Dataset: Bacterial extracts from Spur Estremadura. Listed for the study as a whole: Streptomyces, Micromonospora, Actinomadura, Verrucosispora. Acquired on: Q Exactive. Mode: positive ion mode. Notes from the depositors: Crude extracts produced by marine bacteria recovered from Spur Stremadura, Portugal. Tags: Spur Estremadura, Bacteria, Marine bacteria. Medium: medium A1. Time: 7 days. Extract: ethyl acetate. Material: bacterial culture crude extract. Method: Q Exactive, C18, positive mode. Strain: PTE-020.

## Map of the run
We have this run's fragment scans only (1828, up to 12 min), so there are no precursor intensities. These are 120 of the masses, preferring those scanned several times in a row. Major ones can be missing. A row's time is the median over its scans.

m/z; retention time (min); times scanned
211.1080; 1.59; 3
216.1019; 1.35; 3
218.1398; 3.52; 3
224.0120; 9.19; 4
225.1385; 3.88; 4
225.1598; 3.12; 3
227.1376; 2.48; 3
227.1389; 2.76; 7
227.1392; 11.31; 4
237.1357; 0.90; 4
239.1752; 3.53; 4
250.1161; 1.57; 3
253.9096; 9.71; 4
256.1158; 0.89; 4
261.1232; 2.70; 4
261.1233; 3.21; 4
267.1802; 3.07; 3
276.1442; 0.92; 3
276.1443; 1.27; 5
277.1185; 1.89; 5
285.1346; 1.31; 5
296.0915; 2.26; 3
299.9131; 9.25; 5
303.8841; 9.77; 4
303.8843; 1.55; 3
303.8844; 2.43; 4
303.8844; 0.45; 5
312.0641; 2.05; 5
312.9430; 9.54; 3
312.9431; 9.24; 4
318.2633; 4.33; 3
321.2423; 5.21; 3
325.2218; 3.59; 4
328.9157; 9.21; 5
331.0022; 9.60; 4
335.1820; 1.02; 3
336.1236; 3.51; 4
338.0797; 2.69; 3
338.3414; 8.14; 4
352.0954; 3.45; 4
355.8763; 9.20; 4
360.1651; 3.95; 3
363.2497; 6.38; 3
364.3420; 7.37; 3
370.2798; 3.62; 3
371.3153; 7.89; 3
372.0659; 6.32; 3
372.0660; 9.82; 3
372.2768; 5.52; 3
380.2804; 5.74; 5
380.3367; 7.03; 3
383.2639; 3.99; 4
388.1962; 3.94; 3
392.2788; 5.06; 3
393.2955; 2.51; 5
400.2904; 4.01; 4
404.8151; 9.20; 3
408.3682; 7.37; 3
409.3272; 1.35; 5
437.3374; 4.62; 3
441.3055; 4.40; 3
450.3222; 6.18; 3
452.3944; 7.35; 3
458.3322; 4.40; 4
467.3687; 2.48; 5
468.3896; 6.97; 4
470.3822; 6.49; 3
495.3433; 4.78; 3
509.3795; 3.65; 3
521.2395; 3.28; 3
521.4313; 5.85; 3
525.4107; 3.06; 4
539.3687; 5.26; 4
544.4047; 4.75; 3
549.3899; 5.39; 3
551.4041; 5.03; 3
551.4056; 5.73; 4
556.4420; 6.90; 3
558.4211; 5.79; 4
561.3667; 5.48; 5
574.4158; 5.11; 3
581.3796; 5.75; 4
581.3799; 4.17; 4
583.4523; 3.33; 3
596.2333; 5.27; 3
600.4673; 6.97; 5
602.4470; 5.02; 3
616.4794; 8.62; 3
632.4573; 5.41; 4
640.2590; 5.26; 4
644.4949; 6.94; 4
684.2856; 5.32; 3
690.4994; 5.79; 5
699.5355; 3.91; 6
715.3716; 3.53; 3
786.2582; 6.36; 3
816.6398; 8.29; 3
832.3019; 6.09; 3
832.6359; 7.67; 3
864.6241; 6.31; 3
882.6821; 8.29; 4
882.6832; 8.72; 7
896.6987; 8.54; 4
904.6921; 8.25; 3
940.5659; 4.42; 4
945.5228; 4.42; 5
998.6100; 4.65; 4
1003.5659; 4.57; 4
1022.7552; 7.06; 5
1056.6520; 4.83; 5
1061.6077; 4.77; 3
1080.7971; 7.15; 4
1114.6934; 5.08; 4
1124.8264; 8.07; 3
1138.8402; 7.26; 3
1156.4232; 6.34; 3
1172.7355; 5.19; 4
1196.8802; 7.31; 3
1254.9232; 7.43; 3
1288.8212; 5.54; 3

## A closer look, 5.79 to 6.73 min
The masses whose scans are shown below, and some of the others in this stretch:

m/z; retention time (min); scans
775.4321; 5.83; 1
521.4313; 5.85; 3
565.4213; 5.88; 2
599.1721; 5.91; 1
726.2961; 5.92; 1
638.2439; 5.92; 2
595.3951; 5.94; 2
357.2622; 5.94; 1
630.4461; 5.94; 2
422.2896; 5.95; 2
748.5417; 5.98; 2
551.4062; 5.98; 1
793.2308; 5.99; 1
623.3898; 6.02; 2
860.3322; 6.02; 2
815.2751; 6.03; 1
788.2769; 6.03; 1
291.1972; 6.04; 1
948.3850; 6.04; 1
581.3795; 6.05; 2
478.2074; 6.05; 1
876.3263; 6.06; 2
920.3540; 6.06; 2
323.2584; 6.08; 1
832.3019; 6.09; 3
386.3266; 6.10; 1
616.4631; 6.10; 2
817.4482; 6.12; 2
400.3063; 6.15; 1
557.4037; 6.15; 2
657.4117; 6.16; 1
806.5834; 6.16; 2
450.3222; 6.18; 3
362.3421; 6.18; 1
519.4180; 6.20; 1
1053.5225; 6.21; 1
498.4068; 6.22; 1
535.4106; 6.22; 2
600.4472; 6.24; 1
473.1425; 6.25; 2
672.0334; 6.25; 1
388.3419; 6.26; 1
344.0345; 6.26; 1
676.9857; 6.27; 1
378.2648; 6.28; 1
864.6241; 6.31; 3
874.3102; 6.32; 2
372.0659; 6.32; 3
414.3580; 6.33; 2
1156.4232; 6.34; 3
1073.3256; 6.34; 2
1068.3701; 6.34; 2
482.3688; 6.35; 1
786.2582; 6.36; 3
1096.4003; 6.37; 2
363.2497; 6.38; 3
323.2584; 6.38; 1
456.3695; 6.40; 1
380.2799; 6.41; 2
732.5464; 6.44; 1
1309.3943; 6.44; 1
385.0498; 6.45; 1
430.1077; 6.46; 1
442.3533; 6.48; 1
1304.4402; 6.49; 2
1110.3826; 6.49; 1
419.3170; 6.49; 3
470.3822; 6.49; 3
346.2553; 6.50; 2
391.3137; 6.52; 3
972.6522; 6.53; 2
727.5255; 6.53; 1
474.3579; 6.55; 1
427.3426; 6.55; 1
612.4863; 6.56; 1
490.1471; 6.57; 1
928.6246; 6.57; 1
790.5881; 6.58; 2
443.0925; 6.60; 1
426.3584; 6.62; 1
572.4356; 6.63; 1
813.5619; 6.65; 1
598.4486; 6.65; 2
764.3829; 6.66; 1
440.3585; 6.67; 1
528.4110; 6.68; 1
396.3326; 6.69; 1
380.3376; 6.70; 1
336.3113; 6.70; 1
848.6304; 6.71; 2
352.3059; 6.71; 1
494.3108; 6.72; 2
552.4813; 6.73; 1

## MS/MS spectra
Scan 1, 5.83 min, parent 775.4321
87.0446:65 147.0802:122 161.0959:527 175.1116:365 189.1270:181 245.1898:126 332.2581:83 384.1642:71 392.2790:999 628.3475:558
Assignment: By mass alone: 87.0446 C4H7O2+. Formula: undetermined. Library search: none.

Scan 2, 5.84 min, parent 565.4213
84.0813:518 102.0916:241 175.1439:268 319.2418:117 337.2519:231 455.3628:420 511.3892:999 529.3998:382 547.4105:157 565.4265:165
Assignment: Likely formula C32H56N2O6 ([M+H]+, ion C32H57N2O6+). Likely class: Steroids and steroid derivatives.
Possible structures for C32H56N2O6 [M+H]+ (probability):
CCC(=O)N(O)CCCCCNC(=O)CCC(C)C1CCC2C3C(O)CC4CC(O)CCC4(C)C3CC(O)C12C (in silico) 0.15
other 0.85
Assigned peaks:
84.0813 C5H10N+
102.0916 C5H12NO+
175.1439 C8H19N2O2+
455.3628 C29H47N2O2+
511.3892 C32H51N2O3+ loss of 3 H2O
529.3998 C32H53N2O4+ loss of 2 H2O
547.4105 C32H55N2O5+ loss of H2O
565.4265 precursor

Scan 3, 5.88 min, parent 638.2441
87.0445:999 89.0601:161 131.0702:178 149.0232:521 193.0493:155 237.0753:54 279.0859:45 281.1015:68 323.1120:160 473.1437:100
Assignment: Likely formula C30H36O14 ([M+NH4]+, ion C30H40NO14+).
Possible structures for C30H36O14 [M+NH4]+ (probability):
CC(=O)OCCOCCOC(=O)c1ccccc1C(=O)OCCOCCOC(=O)c1ccccc1C(=O)OCCOCCO (in silico) 0.15
other 0.85
Assigned peaks:
87.0445 C4H7O2+
89.0601 C4H9O2+
131.0702 C6H11O3+
149.0232 C8H5O3+
193.0493 C10H9O4+
237.0753 C12H13O5+
279.0859 C14H15O6+
281.1015 C14H17O6+
323.1120 C16H19O7+
473.1437 C24H25O10+

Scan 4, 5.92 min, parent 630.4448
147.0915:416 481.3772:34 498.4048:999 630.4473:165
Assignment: Losses from the precursor: C5H8O4 to 498.4048. By mass alone: 147.0915 C9H11N2+. Formula: undetermined. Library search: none.

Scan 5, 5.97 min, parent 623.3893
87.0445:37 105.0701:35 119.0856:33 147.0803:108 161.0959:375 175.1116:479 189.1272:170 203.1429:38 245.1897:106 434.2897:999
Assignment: Tentative formulas, best first: C33H55N2O9+ 0.17. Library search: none.

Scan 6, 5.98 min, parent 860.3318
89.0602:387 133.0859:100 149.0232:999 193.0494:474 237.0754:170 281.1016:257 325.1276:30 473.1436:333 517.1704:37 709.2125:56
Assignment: Ion formula probably C42H54NO18+.
Assigned peaks:
89.0602 C4H9O2+
133.0859 C6H13O3+
149.0232 C8H5O3+
193.0494 C10H9O4+
237.0754 C12H13O5+
281.1016 C14H17O6+
473.1436 C24H25O10+

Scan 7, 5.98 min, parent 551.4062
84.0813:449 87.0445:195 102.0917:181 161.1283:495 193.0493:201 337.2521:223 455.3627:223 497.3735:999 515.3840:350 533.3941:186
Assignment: Likely formula C31H54N2O6 ([M+H]+, ion C31H55N2O6+). Likely class: Steroids and steroid derivatives.
Possible structures for C31H54N2O6 [M+H]+ (probability):
Murecholamide, CC(=O)N(O)CCCCCNC(=O)CCC(C)C1CCC2C3C(O)CC4CC(O)CCC4(C)C3CC(O)C12C 0.44
other 0.56
Assigned peaks:
84.0813 C5H10N+
87.0445 C4H7O2+
102.0917 C5H12NO+
161.1283 C7H17N2O2+
193.0493 C10H9O4+
455.3627 C29H47N2O2+
497.3735 C31H49N2O3+ loss of 3 H2O
515.3840 C31H51N2O4+ loss of 2 H2O
533.3941 C31H53N2O5+ loss of H2O

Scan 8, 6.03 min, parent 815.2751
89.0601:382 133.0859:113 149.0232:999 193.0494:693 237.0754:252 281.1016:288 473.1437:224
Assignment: Likely formula C40H46O18 ([M+H]+, ion C40H47O18+).
Possible structures for C40H46O18 [M+H]+ (probability):
O=C(OCCOCCO)c1ccc(C(=O)OCCOCCOC(=O)c2ccc(C(=O)OCCOCCOC(=O)c3ccc(C(=O)OCCOCCO)cc3)cc2)cc1 0.13
O=C(OCCOCCO)c1ccccc1C(=O)OCCOCCOC(=O)c1ccccc1C(=O)OCCOCCOC(=O)c1ccccc1C(=O)OCCOCCO (in silico) 0.04
O=C(OCCOCCOCCO)c1ccccc1C(=O)OCCOC(=O)c1ccccc1C(=O)OCCOC(=O)c1ccccc1C(=O)OCCOCCOCCO (in silico) 0.03
other 0.80
Assigned peaks:
89.0601 C4H9O2+
133.0859 C6H13O3+
149.0232 C8H5O3+
193.0494 C10H9O4+
237.0754 C12H13O5+
281.1016 C14H17O6+
473.1437 C24H25O10+

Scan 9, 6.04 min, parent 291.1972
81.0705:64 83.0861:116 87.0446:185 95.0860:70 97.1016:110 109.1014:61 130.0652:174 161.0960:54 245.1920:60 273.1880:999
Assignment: Ion formula probably C18H27O3+. A better scan would help confirm this.

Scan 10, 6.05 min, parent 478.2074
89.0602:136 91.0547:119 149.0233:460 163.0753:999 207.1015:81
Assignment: Tentative formulas, best first: C24H32NO9+ 0.85. The first would be C24H28O9 as [M+NH4]+. Assuming C24H32NO9+: fragments: 207.1015 C12H15O3+, 163.0753 C10H11O2+, 149.0233 C8H5O3+, 91.0547 C7H7+, 89.0602 C4H9O2+. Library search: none.

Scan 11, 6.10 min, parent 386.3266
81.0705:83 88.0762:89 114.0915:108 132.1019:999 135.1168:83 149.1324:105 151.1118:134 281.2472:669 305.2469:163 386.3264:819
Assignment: The ion is C22H44NO4+. Likely class: Fatty Acyls. A better scan would help confirm this.
Assigned peaks:
81.0705 C6H9+
88.0762 C4H10NO+
114.0915 C6H12NO+
132.1019 C6H14NO2+
135.1168 C10H15+
149.1324 C11H17+
151.1118 C10H15O+
281.2472 C18H33O2+
305.2469 C20H33O2+
386.3264 precursor

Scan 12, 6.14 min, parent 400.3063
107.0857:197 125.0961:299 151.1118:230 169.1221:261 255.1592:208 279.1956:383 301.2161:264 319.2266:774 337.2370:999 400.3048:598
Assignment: Ion formula probably C22H42NO5+.
Assigned peaks:
107.0857 C8H11+
125.0961 C8H13O+
151.1118 C10H15O+
169.1221 C10H17O2+
255.1592 C14H23O4+
301.2161 C20H29O2+
319.2266 C20H31O3+
337.2370 C20H33O4+
400.3048 precursor

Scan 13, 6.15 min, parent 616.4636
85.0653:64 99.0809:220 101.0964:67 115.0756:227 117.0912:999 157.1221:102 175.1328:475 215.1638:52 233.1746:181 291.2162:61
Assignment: [M+NH4]+ of C30H62O11; a weak lead is PPG (10), CC(O)COC(C)COC(C)COC(C)COC(C)COC(C)COC(C)COC(C)COC(C)COC(C)CO or something close to it. Likely class: Organooxygen compounds.
Assigned peaks:
85.0653 C5H9O+
99.0809 C6H11O+
101.0964 C6H13O+
115.0756 C6H11O2+
117.0912 C6H13O2+
157.1221 C9H17O2+
175.1328 C9H19O3+
215.1638 C12H23O3+
233.1746 C12H25O4+
291.2162 C15H31O5+

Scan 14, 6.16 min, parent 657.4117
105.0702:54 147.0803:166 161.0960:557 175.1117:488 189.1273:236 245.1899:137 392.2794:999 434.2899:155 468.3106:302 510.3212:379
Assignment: Ion formula probably C37H57N2O8+.
Assigned peaks:
105.0702 C8H9+
147.0803 C10H11O+
161.0960 C11H13O+
175.1117 C12H15O+
189.1273 C13H17O+
245.1899 C17H25O+
392.2794 C23H38NO4+
434.2899 C25H40NO5+
468.3106 C29H42NO4+
510.3212 C31H44NO5+

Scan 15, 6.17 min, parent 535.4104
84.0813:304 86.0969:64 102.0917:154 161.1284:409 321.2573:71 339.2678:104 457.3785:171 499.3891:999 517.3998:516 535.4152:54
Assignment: Level 3: related to the [M+H]+ ion of a known compound, CC(CCC(=O)OCC(C)(C)N)C1CCC2C3C(O)CC4CC(O)CCC4(C)C3CCC12C, with +C3H5NO (+71.0371 Da). 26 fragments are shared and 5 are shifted. Ion C31H55N2O5+, neutral C31H54N2O5. Treat the relationship as a lead only.
Assigned peaks:
161.1284 C7H17N2O2+
499.3891 C31H51N2O3+ loss of 2 H2O
517.3998 C31H53N2O4+ loss of H2O
535.4152 precursor

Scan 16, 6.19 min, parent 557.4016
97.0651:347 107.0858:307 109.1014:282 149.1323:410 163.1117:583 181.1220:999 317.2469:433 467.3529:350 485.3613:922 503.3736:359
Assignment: By mass alone: 149.1323 C11H17+, 109.1014 C8H13+, 107.0858 C8H11+, 97.0651 C6H9O+. Tentative formulas, best first: C31H57O8+ 0.18. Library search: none.

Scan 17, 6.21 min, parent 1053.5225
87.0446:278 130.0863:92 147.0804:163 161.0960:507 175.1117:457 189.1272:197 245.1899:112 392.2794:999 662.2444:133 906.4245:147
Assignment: By mass alone: 130.0863 C6H12NO2+, 87.0446 C4H7O2+. Formula: undetermined. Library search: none.

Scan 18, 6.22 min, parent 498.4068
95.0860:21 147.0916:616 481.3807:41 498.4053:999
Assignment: Tentative formulas, best first: C31H52N3O2+ 0.71. Assuming C31H52N3O2+: assigned product ions: 481.3807 C31H49N2O2+, 147.0916 C9H11N2+. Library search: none.

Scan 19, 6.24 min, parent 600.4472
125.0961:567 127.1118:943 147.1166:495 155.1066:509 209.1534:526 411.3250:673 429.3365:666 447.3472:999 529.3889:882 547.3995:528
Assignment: By mass alone: 147.1166 C11H15+, 127.1118 C8H15O+, 125.0961 C8H13O+. Formula: undetermined. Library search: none.

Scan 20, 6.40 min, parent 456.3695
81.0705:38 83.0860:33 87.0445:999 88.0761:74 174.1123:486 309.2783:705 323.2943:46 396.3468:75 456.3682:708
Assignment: Likely formula C26H49NO5 ([M+H]+, ion C26H50NO5+).
Possible structures for C26H49NO5 [M+H]+ (probability):
CCCCCCCCC=CCCCCCCCC(=O)OCCN(CCO)CCOC(C)=O (in silico) 0.22
other 0.78
Assigned peaks:
87.0445 C4H7O2+
88.0761 C4H10NO+
174.1123 C8H16NO3+
309.2783 C20H37O2+
323.2943 C21H39O2+
396.3468 C24H46NO3+ loss of C2H4O2
456.3682 precursor

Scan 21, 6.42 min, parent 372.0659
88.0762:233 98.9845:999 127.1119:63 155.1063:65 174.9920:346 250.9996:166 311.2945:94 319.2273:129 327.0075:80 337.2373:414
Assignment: By mass alone: 127.1119 C8H15O+, 88.0762 C4H10NO+. Formula: undetermined. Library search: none.

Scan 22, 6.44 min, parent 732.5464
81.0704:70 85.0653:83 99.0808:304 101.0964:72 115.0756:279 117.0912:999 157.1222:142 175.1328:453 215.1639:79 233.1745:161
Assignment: Tentatively PPG (12), CC(O)COC(C)COC(C)COC(C)COC(C)COC(C)COC(C)COC(C)COC(C)COC(C)COC(C)COC(C)CO (C36H74O13, [M+NH4]+). Likely class: Organooxygen compounds.
Possible structures for C36H74O13 [M+NH4]+ (probability):
PPG (12), CC(O)COC(C)COC(C)COC(C)COC(C)COC(C)COC(C)COC(C)COC(C)COC(C)COC(C)COC(C)CO 0.53
other 0.47
Assigned peaks:
81.0704 C6H9+
85.0653 C5H9O+
99.0808 C6H11O+
101.0964 C6H13O+
115.0756 C6H11O2+
117.0912 C6H13O2+
157.1222 C9H17O2+
175.1328 C9H19O3+
215.1639 C12H23O3+
233.1745 C12H25O4+

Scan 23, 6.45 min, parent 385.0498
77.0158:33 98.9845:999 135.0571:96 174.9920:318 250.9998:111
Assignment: Likely formula C12H24Cl3O5P ([M+H]+, ion C12H25Cl3O5P+).

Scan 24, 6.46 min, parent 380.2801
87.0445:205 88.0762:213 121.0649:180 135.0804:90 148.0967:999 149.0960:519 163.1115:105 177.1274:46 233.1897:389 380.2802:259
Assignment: Ion formula probably C22H38NO4+.
Assigned peaks:
87.0445 C4H7O2+
88.0762 C4H10NO+
121.0649 C8H9O+
135.0804 C9H11O+
148.0967 C6H14NO3+
149.0960 C10H13O+
163.1115 C11H15O+
177.1274 C12H17O+
233.1897 C16H25O+
380.2802 precursor

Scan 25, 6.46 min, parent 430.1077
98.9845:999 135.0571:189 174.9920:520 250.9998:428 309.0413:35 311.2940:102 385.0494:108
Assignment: Losses from the precursor: C2H7N to 385.0494. Tentative formulas, best first: C12H26NNaO12P+ 0.24. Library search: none.

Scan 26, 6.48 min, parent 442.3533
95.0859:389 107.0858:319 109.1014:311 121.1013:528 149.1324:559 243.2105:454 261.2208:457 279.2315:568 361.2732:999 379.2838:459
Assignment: Ion formula probably C25H48NO5+. This ion alone may not settle the call.
Assigned peaks:
95.0859 C7H11+
107.0858 C8H11+
109.1014 C8H13+
121.1013 C9H13+
149.1324 C11H17+
243.2105 C18H27+
279.2315 C18H31O2+
361.2732 C23H37O3+
379.2838 C23H39O4+

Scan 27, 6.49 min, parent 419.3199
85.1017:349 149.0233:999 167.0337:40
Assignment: By mass alone: 85.1017 C6H13+. Tentative formulas, best first: C23H47O4S+ 0.19. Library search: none.

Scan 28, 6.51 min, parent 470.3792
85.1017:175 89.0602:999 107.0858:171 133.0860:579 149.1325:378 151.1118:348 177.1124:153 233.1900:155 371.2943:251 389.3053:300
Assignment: By mass alone: 151.1118 C10H15O+, 149.1325 C11H17+, 133.0860 C6H13O3+, 107.0858 C8H11+, 89.0602 C4H9O2+, 85.1017 C6H13+. Commonly read as 133.0860 (polyethylene glycol unit), 89.0602 (polyethylene glycol unit), though other structures fit. Formula: undetermined. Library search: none.

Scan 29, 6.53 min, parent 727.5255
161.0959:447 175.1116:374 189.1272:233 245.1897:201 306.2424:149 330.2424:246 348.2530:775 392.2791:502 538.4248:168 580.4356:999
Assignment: Tentative formulas, best first: C43H71N2O7+ 0.15. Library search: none.

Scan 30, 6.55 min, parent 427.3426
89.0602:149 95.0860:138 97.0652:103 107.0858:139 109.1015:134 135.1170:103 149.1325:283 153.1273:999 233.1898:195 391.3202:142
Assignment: Losses from the precursor: 2 H2O to 391.3202. Tentative formulas, best first: C25H47O5+ 0.80; C26H43N4O+ 0.20. The first would be C25H46O5 as [M+H]+. Assuming C25H47O5+: assigned ions: 391.3202 C25H43O3+, 233.1898 C16H25O+, 153.1273 C10H17O+, 149.1325 C11H17+, 135.1170 C10H15+, 109.1015 C8H13+, 107.0858 C8H11+, 97.0652 C6H9O+, 95.0860 C7H11+. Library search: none.

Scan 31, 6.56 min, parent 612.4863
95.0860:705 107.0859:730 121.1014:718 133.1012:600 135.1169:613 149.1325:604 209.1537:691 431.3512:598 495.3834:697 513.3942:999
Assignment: By mass alone: 149.1325 C11H17+, 135.1169 C10H15+, 133.1012 C10H13+, 121.1014 C9H13+, 107.0859 C8H11+, 95.0860 C7H11+. Formula: undetermined. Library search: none.

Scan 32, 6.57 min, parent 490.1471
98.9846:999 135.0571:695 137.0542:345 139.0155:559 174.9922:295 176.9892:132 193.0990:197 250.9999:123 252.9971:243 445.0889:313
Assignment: Losses from the precursor: C2H7N to 445.0889. Formula: undetermined. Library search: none.

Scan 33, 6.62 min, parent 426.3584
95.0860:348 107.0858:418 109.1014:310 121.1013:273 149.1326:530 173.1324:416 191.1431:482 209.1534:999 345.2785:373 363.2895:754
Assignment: Tentative formulas, best first: C25H48NO4+ 0.87. The first would be C25H47NO4 as [M+H]+. Assuming C25H48NO4+: peaks explained: 363.2895 C23H39O3+, 345.2785 C23H37O2+, 209.1534 C13H21O2+, 191.1431 C13H19O+, 173.1324 C13H17+, 149.1326 C11H17+, 121.1013 C9H13+, 109.1014 C8H13+, 107.0858 C8H11+, 95.0860 C7H11+. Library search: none.

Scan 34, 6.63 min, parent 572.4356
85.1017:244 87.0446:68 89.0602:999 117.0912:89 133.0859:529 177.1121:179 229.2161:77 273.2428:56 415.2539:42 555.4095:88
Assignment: [M+NH4]+ of C28H58O10; a weak lead is CCCCCCCCCCOCCOCCOCCOCCOCCOCCOCCOCCOCCO or something close to it. Likely class: Organooxygen compounds.
Assigned peaks:
85.1017 C6H13+
87.0446 C4H7O2+
89.0602 C4H9O2+
117.0912 C6H13O2+
133.0859 C6H13O3+
177.1121 C8H17O4+
229.2161 C14H29O2+
273.2428 C16H33O3+
415.2539 C18H39O10+
555.4095 C28H59O10+ loss of NH3

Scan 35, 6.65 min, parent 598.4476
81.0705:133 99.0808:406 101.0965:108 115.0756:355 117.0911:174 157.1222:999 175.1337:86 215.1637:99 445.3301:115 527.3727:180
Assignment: Likely formula C30H60O10 ([M+NH4]+, ion C30H64NO10+).
Possible structures for C30H60O10 [M+NH4]+ (probability):
C=CCOCC(C)OCC(C)OCC(C)OCC(C)OCC(C)OCC(C)OCC(C)OCC(C)OCC(C)O (in silico) 0.09
1,5,9,13,17,21,25,29,33,37-decaoxacyclotetracontane, C1COCCCOCCCOCCCOCCCOCCCOCCCOCCCOCCCOCCCOC1 0.05
C=CCOC(C)COC(C)COC(C)COC(C)COC(C)COC(C)COC(C)COC(C)COC(C)CO (in silico) 0.03
other 0.83
Assigned peaks:
81.0705 C6H9+
99.0808 C6H11O+
101.0965 C6H13O+
115.0756 C6H11O2+
117.0911 C6H13O2+
157.1222 C9H17O2+
175.1337 C9H19O3+
215.1637 C12H23O3+

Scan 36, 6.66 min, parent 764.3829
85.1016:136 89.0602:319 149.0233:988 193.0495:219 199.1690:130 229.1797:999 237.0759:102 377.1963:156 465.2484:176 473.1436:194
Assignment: By mass alone: 89.0602 C4H9O2+, 85.1016 C6H13+. Commonly read as 89.0602 (polyethylene glycol unit), though other structures fit. Formula: undetermined. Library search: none.

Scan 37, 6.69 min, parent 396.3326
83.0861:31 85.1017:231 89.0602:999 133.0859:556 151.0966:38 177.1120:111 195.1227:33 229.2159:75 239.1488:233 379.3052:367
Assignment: [M+NH4]+ of C20H42O6; a weak lead is 2-[2-[2-[2-(2-decoxyethoxy)ethoxy]ethoxy]ethoxy]ethanol, CCCCCCCCCCOCCOCCOCCOCCOCCO or something close to it. Likely class: Organooxygen compounds.
Assigned peaks:
85.1017 C6H13+
89.0602 C4H9O2+
133.0859 C6H13O3+
177.1120 C8H17O4+
239.1488 C10H23O6+
379.3052 C20H43O6+ loss of NH3

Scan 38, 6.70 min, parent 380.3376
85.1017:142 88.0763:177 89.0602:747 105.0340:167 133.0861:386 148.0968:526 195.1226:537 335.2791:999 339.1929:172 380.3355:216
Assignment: Ion formula probably C20H46NO5+. Likely class: Organooxygen compounds. A better scan would help confirm this.
Assigned peaks:
85.1017 C6H13+
195.1226 C8H19O5+
335.2791 C18H39O5+ loss of C2H7N
380.3355 precursor

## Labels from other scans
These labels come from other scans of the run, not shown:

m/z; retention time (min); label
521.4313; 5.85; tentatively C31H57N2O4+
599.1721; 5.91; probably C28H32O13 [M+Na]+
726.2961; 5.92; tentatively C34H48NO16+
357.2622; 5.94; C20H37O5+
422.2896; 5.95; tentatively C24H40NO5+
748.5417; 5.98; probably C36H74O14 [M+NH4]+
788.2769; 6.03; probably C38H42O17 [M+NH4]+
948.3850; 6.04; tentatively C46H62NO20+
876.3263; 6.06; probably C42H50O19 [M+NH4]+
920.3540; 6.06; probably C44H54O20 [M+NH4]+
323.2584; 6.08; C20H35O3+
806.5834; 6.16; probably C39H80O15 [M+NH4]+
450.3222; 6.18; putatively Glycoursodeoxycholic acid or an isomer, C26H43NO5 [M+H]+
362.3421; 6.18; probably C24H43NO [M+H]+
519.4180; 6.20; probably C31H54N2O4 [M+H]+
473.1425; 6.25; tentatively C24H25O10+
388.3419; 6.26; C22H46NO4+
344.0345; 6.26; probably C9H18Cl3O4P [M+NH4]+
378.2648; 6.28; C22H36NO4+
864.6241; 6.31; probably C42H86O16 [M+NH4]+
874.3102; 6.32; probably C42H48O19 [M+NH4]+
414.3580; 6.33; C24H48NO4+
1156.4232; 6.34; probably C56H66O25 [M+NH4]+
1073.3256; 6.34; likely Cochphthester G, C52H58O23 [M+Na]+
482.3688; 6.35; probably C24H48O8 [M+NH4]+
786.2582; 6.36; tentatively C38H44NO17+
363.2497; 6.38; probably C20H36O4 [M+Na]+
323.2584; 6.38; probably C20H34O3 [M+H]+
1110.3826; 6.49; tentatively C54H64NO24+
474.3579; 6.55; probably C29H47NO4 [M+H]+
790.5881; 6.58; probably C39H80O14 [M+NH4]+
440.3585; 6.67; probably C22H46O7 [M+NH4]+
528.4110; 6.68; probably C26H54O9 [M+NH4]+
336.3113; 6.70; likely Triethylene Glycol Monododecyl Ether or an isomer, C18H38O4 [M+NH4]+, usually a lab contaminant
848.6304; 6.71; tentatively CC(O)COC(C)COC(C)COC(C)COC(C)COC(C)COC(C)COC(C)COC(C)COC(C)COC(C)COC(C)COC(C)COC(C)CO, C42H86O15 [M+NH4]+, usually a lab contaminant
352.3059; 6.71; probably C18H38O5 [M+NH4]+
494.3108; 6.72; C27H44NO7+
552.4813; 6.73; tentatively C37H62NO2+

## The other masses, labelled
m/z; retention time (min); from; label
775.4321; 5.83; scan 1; unlabelled
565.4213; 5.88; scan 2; probably C32H56N2O6 [M+H]+
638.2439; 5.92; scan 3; probably C30H36O14 [M+NH4]+
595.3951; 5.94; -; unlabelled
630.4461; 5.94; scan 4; unlabelled
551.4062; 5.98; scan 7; probably C31H54N2O6 [M+H]+
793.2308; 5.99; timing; probably [M+Na]+ of the molecule that gives 788.2769 (C38H42O17)
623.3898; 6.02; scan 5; unlabelled
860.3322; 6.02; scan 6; tentatively C42H54NO18+
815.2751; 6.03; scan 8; probably C40H46O18 [M+H]+
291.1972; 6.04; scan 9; tentatively C18H27O3+
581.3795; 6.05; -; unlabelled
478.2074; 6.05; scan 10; unlabelled
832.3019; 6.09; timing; probably [M+NH4]+ of the molecule that gives 815.2751 (C40H46O18)
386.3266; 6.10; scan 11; probably C22H44NO4+
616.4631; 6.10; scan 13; tentatively PPG (10) or an isomer, C30H62O11 [M+NH4]+, usually a lab contaminant
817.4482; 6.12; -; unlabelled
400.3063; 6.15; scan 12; tentatively C22H42NO5+
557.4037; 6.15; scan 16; unlabelled
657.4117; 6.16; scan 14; tentatively C37H57N2O8+
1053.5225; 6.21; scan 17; unlabelled
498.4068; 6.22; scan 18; unlabelled
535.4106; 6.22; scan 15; probably C31H54N2O5 [M+H]+
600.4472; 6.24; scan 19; unlabelled
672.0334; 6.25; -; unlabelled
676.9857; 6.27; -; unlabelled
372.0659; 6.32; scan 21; unlabelled
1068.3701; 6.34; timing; probably [M+NH4]+ of the molecule that gives 1073.3256 (likely Cochphthester G)
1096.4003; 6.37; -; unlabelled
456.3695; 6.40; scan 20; probably C26H49NO5 [M+H]+
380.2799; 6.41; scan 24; tentatively C22H38NO4+
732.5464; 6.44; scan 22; tentatively PPG (12), C36H74O13 [M+NH4]+, usually a lab contaminant
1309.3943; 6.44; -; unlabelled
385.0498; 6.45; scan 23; probably C12H24Cl3O5P [M+H]+
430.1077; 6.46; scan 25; unlabelled
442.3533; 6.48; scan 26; tentatively C25H48NO5+
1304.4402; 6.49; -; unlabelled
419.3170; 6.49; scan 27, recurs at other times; unlabelled (perhaps background, or a peak's tail)
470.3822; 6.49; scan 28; unlabelled
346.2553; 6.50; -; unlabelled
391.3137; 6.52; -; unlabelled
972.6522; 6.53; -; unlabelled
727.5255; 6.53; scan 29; unlabelled
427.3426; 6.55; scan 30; unlabelled
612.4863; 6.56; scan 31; unlabelled
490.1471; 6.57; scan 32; unlabelled
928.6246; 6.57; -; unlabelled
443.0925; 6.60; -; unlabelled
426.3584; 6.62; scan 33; unlabelled
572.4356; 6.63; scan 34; tentatively CCCCCCCCCCOCCOCCOCCOCCOCCOCCOCCOCCOCCO or an isomer, C28H58O10 [M+NH4]+, usually a lab contaminant
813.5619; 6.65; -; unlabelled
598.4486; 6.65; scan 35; probably C30H60O10 [M+NH4]+
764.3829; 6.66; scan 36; unlabelled
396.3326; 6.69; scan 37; tentatively 2-[2-[2-[2-(2-decoxyethoxy)ethoxy]ethoxy]ethoxy]ethanol or an isomer, C20H42O6 [M+NH4]+, usually a lab contaminant
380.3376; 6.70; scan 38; tentatively C20H46NO5+, in a PEG-type series, so probably a contaminant

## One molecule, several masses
- At 6.03 min, 2 masses probably come from one molecule, C40H46O18: 815.2751 [M+H]+ and 832.3019 [M+NH4]+.
- At 6.03 min, 2 masses probably come from one molecule, C38H42O17: 788.2769 [M+NH4]+ and 793.2308 [M+Na]+.
- At 6.34 min, 2 masses probably come from one molecule, likely Cochphthester G (C52H58O23): 1073.3256 [M+Na]+ and 1068.3701 [M+NH4]+.